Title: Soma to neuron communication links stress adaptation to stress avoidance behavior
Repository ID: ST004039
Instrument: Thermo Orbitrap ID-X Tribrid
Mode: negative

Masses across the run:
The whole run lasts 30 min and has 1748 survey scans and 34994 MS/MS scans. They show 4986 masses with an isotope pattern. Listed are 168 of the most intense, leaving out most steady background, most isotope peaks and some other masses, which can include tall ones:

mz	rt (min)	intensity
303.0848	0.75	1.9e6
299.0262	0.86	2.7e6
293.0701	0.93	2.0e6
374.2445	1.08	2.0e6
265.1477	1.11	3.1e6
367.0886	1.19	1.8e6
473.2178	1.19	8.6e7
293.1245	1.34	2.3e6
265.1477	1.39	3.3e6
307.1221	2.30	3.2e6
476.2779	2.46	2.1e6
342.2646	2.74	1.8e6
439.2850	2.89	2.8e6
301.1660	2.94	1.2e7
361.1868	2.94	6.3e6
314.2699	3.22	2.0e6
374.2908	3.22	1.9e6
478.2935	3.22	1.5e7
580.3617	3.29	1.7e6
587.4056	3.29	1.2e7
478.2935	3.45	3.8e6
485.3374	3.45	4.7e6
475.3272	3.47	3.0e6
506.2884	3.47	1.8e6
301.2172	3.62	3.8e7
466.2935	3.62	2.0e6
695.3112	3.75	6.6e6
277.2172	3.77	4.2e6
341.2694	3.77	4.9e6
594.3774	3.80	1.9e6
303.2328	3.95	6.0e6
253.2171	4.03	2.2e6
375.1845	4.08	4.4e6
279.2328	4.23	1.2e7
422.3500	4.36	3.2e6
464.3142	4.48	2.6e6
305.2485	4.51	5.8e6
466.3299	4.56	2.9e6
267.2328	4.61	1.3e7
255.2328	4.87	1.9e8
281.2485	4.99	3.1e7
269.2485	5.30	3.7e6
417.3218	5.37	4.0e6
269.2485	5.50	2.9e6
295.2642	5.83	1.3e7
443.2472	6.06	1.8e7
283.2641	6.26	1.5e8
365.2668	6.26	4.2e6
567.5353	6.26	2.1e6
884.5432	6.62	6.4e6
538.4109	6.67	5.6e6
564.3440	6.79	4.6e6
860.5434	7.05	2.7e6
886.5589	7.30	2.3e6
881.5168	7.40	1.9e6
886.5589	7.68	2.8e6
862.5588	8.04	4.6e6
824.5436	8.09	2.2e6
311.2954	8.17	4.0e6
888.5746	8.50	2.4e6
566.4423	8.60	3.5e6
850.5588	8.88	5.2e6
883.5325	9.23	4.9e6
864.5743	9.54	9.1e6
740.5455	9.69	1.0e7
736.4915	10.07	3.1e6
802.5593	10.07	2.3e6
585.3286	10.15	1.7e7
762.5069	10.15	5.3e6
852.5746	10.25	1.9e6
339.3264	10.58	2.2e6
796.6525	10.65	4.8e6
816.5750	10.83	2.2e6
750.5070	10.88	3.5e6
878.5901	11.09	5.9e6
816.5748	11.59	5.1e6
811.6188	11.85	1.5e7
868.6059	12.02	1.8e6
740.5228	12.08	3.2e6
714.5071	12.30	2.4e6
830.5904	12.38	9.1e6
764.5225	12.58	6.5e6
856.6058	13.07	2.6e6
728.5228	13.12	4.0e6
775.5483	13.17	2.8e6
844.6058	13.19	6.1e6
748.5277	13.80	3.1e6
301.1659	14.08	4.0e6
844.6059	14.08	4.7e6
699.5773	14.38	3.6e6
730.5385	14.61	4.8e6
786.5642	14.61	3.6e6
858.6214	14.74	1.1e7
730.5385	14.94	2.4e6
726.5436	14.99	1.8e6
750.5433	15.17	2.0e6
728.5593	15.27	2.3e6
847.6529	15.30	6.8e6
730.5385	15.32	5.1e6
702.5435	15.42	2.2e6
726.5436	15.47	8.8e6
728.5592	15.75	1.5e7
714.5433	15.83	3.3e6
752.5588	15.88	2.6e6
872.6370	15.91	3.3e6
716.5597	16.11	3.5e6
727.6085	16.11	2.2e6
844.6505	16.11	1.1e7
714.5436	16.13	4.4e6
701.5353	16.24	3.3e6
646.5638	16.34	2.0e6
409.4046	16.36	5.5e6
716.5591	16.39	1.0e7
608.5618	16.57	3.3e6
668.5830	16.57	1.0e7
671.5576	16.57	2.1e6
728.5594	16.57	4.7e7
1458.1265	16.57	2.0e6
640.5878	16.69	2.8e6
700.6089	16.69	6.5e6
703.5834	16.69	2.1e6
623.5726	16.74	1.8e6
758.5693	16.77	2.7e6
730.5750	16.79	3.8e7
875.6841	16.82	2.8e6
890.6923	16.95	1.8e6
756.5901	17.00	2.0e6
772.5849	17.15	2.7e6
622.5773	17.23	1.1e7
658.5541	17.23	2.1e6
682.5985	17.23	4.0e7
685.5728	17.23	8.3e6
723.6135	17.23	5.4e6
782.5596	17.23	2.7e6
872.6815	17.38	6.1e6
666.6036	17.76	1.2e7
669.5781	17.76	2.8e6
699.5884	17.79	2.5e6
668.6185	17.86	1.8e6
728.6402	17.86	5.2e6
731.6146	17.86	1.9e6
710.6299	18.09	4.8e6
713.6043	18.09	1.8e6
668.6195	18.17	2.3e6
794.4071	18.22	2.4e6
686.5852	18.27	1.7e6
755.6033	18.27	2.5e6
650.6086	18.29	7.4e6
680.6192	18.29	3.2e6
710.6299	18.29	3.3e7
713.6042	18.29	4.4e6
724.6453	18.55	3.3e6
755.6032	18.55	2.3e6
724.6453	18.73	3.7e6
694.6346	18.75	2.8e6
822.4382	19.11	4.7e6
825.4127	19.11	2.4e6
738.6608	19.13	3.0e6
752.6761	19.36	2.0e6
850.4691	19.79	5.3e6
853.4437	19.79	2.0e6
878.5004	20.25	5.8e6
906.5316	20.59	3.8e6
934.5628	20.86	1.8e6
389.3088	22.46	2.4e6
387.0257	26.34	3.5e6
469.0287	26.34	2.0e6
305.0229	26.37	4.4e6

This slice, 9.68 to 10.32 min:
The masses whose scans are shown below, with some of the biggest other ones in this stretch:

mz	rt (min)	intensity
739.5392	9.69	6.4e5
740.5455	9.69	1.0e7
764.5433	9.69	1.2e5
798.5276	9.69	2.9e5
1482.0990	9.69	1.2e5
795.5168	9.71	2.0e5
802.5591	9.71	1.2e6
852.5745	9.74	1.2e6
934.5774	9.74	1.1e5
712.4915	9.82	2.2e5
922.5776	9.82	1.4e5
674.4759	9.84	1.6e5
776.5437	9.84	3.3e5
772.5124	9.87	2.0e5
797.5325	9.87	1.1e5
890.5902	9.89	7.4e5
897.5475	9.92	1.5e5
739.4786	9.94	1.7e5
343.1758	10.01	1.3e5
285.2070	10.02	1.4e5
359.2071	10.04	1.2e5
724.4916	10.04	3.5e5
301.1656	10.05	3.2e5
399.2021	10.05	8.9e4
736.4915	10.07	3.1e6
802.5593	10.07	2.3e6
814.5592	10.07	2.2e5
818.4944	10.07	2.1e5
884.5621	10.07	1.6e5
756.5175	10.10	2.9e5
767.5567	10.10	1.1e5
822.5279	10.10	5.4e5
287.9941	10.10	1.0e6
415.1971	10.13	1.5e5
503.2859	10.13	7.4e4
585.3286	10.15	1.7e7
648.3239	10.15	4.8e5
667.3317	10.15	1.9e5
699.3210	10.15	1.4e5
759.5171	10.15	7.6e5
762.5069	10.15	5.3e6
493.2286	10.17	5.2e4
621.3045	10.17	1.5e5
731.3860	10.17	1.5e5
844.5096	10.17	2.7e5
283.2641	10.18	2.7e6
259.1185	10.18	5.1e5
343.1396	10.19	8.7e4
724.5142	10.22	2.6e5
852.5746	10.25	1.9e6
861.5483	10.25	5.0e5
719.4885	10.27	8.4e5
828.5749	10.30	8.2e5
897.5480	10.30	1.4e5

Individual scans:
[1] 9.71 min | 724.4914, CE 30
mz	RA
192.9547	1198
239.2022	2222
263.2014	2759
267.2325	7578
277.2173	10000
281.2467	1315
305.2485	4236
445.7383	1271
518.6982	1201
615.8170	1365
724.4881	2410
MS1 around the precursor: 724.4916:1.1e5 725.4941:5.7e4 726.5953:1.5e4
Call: C40H71NO8P-; most likely C40H72NO8P as [M-H]-. No structure assigned.

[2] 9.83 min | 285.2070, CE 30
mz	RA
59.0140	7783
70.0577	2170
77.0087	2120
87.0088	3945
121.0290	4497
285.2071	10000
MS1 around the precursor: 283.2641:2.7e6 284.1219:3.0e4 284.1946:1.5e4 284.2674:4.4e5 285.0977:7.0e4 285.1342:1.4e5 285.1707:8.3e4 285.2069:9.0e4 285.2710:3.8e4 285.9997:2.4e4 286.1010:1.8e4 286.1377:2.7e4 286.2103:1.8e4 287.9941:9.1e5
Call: Fragments: 121.0290 C7H5O2-, 59.0140 C2H3O2-. Ion formula C16H29O4-; adduct and structure open.

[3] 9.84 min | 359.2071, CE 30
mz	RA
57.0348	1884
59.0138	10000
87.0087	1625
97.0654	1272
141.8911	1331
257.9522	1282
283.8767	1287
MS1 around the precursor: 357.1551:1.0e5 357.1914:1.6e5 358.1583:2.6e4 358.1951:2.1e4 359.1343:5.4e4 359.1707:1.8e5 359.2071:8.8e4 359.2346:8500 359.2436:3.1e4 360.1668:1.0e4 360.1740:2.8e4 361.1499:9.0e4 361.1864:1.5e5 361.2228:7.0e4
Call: Assigned product ions: 97.0654 C6H9O-, 87.0087 C3H3O3-, 59.0138 C2H3O2-, 57.0348 C3H5O-. Ion formula C18H31O7-; adduct and structure open.

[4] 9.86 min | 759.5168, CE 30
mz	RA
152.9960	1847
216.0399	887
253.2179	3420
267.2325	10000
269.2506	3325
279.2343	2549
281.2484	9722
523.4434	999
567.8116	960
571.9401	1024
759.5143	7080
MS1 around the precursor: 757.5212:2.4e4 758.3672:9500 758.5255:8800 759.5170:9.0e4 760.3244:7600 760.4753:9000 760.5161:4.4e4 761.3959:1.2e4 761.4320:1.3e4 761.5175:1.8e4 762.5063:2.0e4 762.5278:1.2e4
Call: [M-H]- of PG 17:1_18:1, C41H77O10P (rule-based lipid annotation). Double-bond positions are not determined.

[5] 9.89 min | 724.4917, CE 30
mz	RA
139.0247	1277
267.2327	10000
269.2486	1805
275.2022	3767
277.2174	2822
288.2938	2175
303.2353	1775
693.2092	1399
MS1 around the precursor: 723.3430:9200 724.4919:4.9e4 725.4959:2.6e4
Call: Peaks explained: 277.2174 C18H29O2-, 275.2022 C18H27O2-, 269.2486 C17H33O2-, 267.2327 C17H31O2-. C40H71NO8P-; most likely C40H72NO8P as [M-H]-. No structure assigned.

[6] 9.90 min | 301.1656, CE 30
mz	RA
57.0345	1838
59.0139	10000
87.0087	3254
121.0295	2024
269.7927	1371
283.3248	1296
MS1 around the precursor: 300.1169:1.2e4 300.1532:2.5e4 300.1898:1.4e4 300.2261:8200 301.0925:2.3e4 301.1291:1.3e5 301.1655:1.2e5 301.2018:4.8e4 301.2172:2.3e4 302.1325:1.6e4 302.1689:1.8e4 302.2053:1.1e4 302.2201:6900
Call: Assigned product ions: 121.0295 C7H5O2-, 87.0087 C3H3O3-, 59.0139 C2H3O2-, 57.0345 C3H5O-. Ion formula C15H25O6-; adduct and structure open.

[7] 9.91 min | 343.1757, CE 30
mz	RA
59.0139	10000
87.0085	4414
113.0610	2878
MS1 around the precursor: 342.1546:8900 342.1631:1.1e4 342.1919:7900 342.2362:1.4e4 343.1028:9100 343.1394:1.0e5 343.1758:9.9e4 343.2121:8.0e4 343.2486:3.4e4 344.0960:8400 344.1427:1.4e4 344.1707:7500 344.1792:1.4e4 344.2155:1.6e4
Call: Ion formula C17H27O7-; adduct and structure open.

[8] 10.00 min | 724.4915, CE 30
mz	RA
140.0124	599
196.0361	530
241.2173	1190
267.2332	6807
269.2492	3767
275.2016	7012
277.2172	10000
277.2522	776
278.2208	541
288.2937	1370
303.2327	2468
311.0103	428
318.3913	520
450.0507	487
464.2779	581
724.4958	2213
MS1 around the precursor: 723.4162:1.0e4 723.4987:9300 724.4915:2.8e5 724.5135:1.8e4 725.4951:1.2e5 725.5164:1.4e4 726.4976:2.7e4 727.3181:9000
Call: Assigned ions: 303.2327 C20H31O2-, 277.2172 C18H29O2-, 275.2016 C18H27O2-, 269.2492 C17H33O2-, 267.2332 C17H31O2-, 241.2173 C15H29O2-. phosphatidylethanolamine; PE 35:4; C40H72NO8P; [M-H]-.

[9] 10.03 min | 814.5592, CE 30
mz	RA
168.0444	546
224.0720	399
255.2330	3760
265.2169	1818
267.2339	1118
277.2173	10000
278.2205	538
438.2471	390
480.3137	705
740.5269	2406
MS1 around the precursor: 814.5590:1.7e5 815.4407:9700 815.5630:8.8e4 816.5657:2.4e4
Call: Assigned ions: 277.2173 C18H29O2-, 267.2339 C17H31O2-, 265.2169 C17H29O2-, 255.2330 C16H31O2-. Level 3: PC 16:0_18:3 | C42H78NO8P | [M+CH3COO]-.

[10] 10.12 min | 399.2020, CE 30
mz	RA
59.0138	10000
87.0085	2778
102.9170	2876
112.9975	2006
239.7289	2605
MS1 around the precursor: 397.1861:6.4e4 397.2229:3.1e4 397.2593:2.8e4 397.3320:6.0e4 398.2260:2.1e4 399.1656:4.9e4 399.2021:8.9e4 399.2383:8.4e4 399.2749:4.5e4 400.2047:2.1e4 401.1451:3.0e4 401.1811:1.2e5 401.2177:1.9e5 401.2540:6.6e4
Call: Ion formula C20H31O8-; adduct and structure open.

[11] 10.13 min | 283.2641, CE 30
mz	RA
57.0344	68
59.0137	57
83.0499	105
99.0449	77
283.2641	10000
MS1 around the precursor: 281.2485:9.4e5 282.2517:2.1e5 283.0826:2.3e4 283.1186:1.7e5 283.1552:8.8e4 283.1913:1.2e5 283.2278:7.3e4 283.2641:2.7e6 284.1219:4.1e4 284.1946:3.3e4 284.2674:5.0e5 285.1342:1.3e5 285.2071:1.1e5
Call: Ion formula C18H35O2-; adduct and structure open. Possibly formed in the source.

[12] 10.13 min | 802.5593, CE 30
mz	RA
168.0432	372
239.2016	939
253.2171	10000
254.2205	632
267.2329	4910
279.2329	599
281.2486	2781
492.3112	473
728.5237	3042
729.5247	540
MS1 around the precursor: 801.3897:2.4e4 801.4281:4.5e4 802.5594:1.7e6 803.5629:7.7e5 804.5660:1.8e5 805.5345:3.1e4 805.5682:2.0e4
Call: The fragments point to phosphatidylcholine: PC 16:1_17:1, C41H78NO8P, [M+CH3COO]-. Double-bond positions are not determined.

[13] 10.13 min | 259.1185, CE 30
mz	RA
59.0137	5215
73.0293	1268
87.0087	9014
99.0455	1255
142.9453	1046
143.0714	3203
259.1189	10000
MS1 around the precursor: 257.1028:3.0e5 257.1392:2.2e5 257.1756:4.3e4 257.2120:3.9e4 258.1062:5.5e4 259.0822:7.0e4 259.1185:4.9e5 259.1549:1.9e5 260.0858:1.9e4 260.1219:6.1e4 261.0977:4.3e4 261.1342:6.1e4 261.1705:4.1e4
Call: Ion formula C12H19O6-; adduct and structure open.

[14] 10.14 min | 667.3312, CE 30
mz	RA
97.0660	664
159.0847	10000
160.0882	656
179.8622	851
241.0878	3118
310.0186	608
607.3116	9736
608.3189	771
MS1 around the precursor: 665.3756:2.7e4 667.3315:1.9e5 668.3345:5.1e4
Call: Neutral losses: C2H4O2 to 607.3116. No confident formula. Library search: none.

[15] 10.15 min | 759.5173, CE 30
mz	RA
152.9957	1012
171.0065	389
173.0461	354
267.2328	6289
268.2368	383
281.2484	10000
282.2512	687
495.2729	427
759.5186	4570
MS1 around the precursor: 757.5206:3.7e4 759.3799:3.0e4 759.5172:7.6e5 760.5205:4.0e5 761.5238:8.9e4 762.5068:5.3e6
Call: Fragments are those of a phosphatidylglycerol (or its isomer BMP). Mass fits PG 17:1_18:1, C41H77O10P, as [M-H]-.

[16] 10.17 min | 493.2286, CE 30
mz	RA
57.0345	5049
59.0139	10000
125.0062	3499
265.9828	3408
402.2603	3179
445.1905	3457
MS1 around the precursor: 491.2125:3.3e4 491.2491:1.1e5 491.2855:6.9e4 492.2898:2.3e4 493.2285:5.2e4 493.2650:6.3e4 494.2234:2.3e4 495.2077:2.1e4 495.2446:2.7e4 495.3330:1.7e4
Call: Ion formula C22H37O12-; adduct and structure open. Another ion of the same compound would help confirm this.

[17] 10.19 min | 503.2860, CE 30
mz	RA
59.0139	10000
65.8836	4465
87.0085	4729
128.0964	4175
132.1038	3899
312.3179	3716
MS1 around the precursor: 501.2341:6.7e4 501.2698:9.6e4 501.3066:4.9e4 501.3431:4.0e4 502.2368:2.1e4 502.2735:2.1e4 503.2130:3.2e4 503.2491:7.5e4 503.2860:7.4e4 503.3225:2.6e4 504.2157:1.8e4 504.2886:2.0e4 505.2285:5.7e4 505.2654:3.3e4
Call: Ion formula probably C25H43O10-. Another ion of the same compound would help confirm this. Some main peaks are unassigned, so the spectrum may be mixed. The spectrum may be mixed.

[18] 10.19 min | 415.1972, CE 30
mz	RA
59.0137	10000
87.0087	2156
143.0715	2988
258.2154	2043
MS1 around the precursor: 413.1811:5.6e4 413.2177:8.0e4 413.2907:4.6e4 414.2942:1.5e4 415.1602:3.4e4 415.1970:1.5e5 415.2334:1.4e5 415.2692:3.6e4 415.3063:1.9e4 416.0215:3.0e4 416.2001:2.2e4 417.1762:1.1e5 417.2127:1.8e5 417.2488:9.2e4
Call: Ion formula probably C20H31O9-. The spectrum may be mixed.

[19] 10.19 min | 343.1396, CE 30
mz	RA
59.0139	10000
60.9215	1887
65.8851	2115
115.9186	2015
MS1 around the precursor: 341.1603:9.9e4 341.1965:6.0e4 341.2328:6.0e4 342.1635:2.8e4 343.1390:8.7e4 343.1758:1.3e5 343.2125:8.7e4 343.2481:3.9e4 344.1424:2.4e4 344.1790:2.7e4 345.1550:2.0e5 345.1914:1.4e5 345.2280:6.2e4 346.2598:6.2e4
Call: Ion formula probably C16H23O8-. The spectrum may be mixed.

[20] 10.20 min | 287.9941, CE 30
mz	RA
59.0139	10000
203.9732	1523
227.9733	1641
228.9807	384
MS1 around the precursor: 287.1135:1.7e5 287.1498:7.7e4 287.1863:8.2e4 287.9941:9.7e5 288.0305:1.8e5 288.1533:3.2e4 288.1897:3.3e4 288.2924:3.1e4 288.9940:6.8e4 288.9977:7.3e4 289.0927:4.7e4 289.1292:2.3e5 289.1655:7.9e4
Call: Neutral losses: C2H4O2 to 227.9733. Formula candidates: C8H8N3O5P2-, score 0.81. If right, neutral C8H9N3O5P2, [M-H]-. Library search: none.

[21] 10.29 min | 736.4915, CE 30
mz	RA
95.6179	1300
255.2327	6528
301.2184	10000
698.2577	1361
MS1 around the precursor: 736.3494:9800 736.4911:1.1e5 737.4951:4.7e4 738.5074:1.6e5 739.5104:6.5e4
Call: C41H71NO8P-; most likely C41H72NO8P as [M-H]-. No structure assigned. Likely class: Glycerophospholipids.

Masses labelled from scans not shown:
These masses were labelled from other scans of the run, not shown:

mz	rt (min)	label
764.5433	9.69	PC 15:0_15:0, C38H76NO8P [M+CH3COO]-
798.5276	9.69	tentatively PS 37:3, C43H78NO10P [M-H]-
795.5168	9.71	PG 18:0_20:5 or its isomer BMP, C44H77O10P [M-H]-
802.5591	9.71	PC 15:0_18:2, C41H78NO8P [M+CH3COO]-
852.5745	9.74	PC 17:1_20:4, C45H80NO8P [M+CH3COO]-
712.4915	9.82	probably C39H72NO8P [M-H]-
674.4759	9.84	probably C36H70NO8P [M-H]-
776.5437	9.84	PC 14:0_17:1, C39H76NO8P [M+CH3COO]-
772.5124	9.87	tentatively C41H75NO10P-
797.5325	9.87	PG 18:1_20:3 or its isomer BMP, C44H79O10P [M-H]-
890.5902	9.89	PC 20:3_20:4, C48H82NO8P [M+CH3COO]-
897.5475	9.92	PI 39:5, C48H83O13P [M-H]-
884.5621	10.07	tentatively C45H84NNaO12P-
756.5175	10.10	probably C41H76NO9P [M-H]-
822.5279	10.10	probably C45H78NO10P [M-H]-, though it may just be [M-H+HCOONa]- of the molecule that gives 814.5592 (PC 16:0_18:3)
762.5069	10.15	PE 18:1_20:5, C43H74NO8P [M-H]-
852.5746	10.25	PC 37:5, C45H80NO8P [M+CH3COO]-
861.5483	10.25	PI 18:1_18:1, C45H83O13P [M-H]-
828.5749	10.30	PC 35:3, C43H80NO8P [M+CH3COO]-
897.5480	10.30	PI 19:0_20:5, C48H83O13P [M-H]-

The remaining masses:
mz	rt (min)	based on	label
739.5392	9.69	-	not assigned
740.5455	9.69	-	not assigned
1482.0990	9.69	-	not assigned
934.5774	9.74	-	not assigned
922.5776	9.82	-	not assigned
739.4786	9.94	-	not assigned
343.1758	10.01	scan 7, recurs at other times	C17H27O7- (perhaps background, or a peak's tail)
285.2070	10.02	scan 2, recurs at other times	C16H29O4- (perhaps background, or a peak's tail)
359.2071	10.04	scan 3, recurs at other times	C18H31O7- (perhaps background, or a peak's tail)
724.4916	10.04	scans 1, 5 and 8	PE 35:4, C40H72NO8P [M-H]-
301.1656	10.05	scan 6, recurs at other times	C15H25O6- (perhaps background, or a peak's tail)
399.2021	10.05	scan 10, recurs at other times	C20H31O8- (perhaps background, or a peak's tail)
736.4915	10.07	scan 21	probably C41H72NO8P [M-H]-
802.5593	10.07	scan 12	PC 16:1_17:1, C41H78NO8P [M+CH3COO]-
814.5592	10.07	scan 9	PC 16:0_18:3, C42H78NO8P [M+CH3COO]-
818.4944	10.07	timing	probably [M-H+CH3COONa]- of the molecule that gives 736.4915 (C41H72NO8P)
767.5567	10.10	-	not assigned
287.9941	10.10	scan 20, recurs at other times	not assigned (perhaps background, or a peak's tail)
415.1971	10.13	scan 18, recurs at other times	tentatively C20H31O9- (the spectrum may be mixed) (perhaps background, or a peak's tail)
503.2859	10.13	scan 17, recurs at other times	tentatively C25H43O10- (the spectrum may be mixed) (perhaps background, or a peak's tail)
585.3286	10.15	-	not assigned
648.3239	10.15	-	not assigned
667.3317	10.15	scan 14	not assigned
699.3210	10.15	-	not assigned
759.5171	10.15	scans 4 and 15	PG 17:1_18:1 or its isomer BMP, C41H77O10P [M-H]-
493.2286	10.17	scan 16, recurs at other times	probably C22H37O12- (perhaps background, or a peak's tail)
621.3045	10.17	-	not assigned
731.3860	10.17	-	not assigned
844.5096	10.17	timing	probably [M-H+CH3COONa]- of the molecule that gives 762.5069 (PE 18:1_20:5)
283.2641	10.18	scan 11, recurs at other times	C18H35O2- (perhaps background, or a peak's tail)
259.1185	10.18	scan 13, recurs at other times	C12H19O6- (perhaps background, or a peak's tail)
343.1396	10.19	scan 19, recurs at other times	tentatively C16H23O8- (the spectrum may be mixed) (perhaps background, or a peak's tail)
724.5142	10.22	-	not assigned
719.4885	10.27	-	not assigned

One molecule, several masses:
- At 10.07 min, 2 masses probably come from one molecule, C41H72NO8P: 736.4915 [M-H]- and 818.4944 [M-H+CH3COONa]-.
- At 10.15 min, 2 masses probably come from one molecule, PE 18:1_20:5 (C43H74NO8P): 762.5069 [M-H]- and 844.5096 [M-H+CH3COONa]-.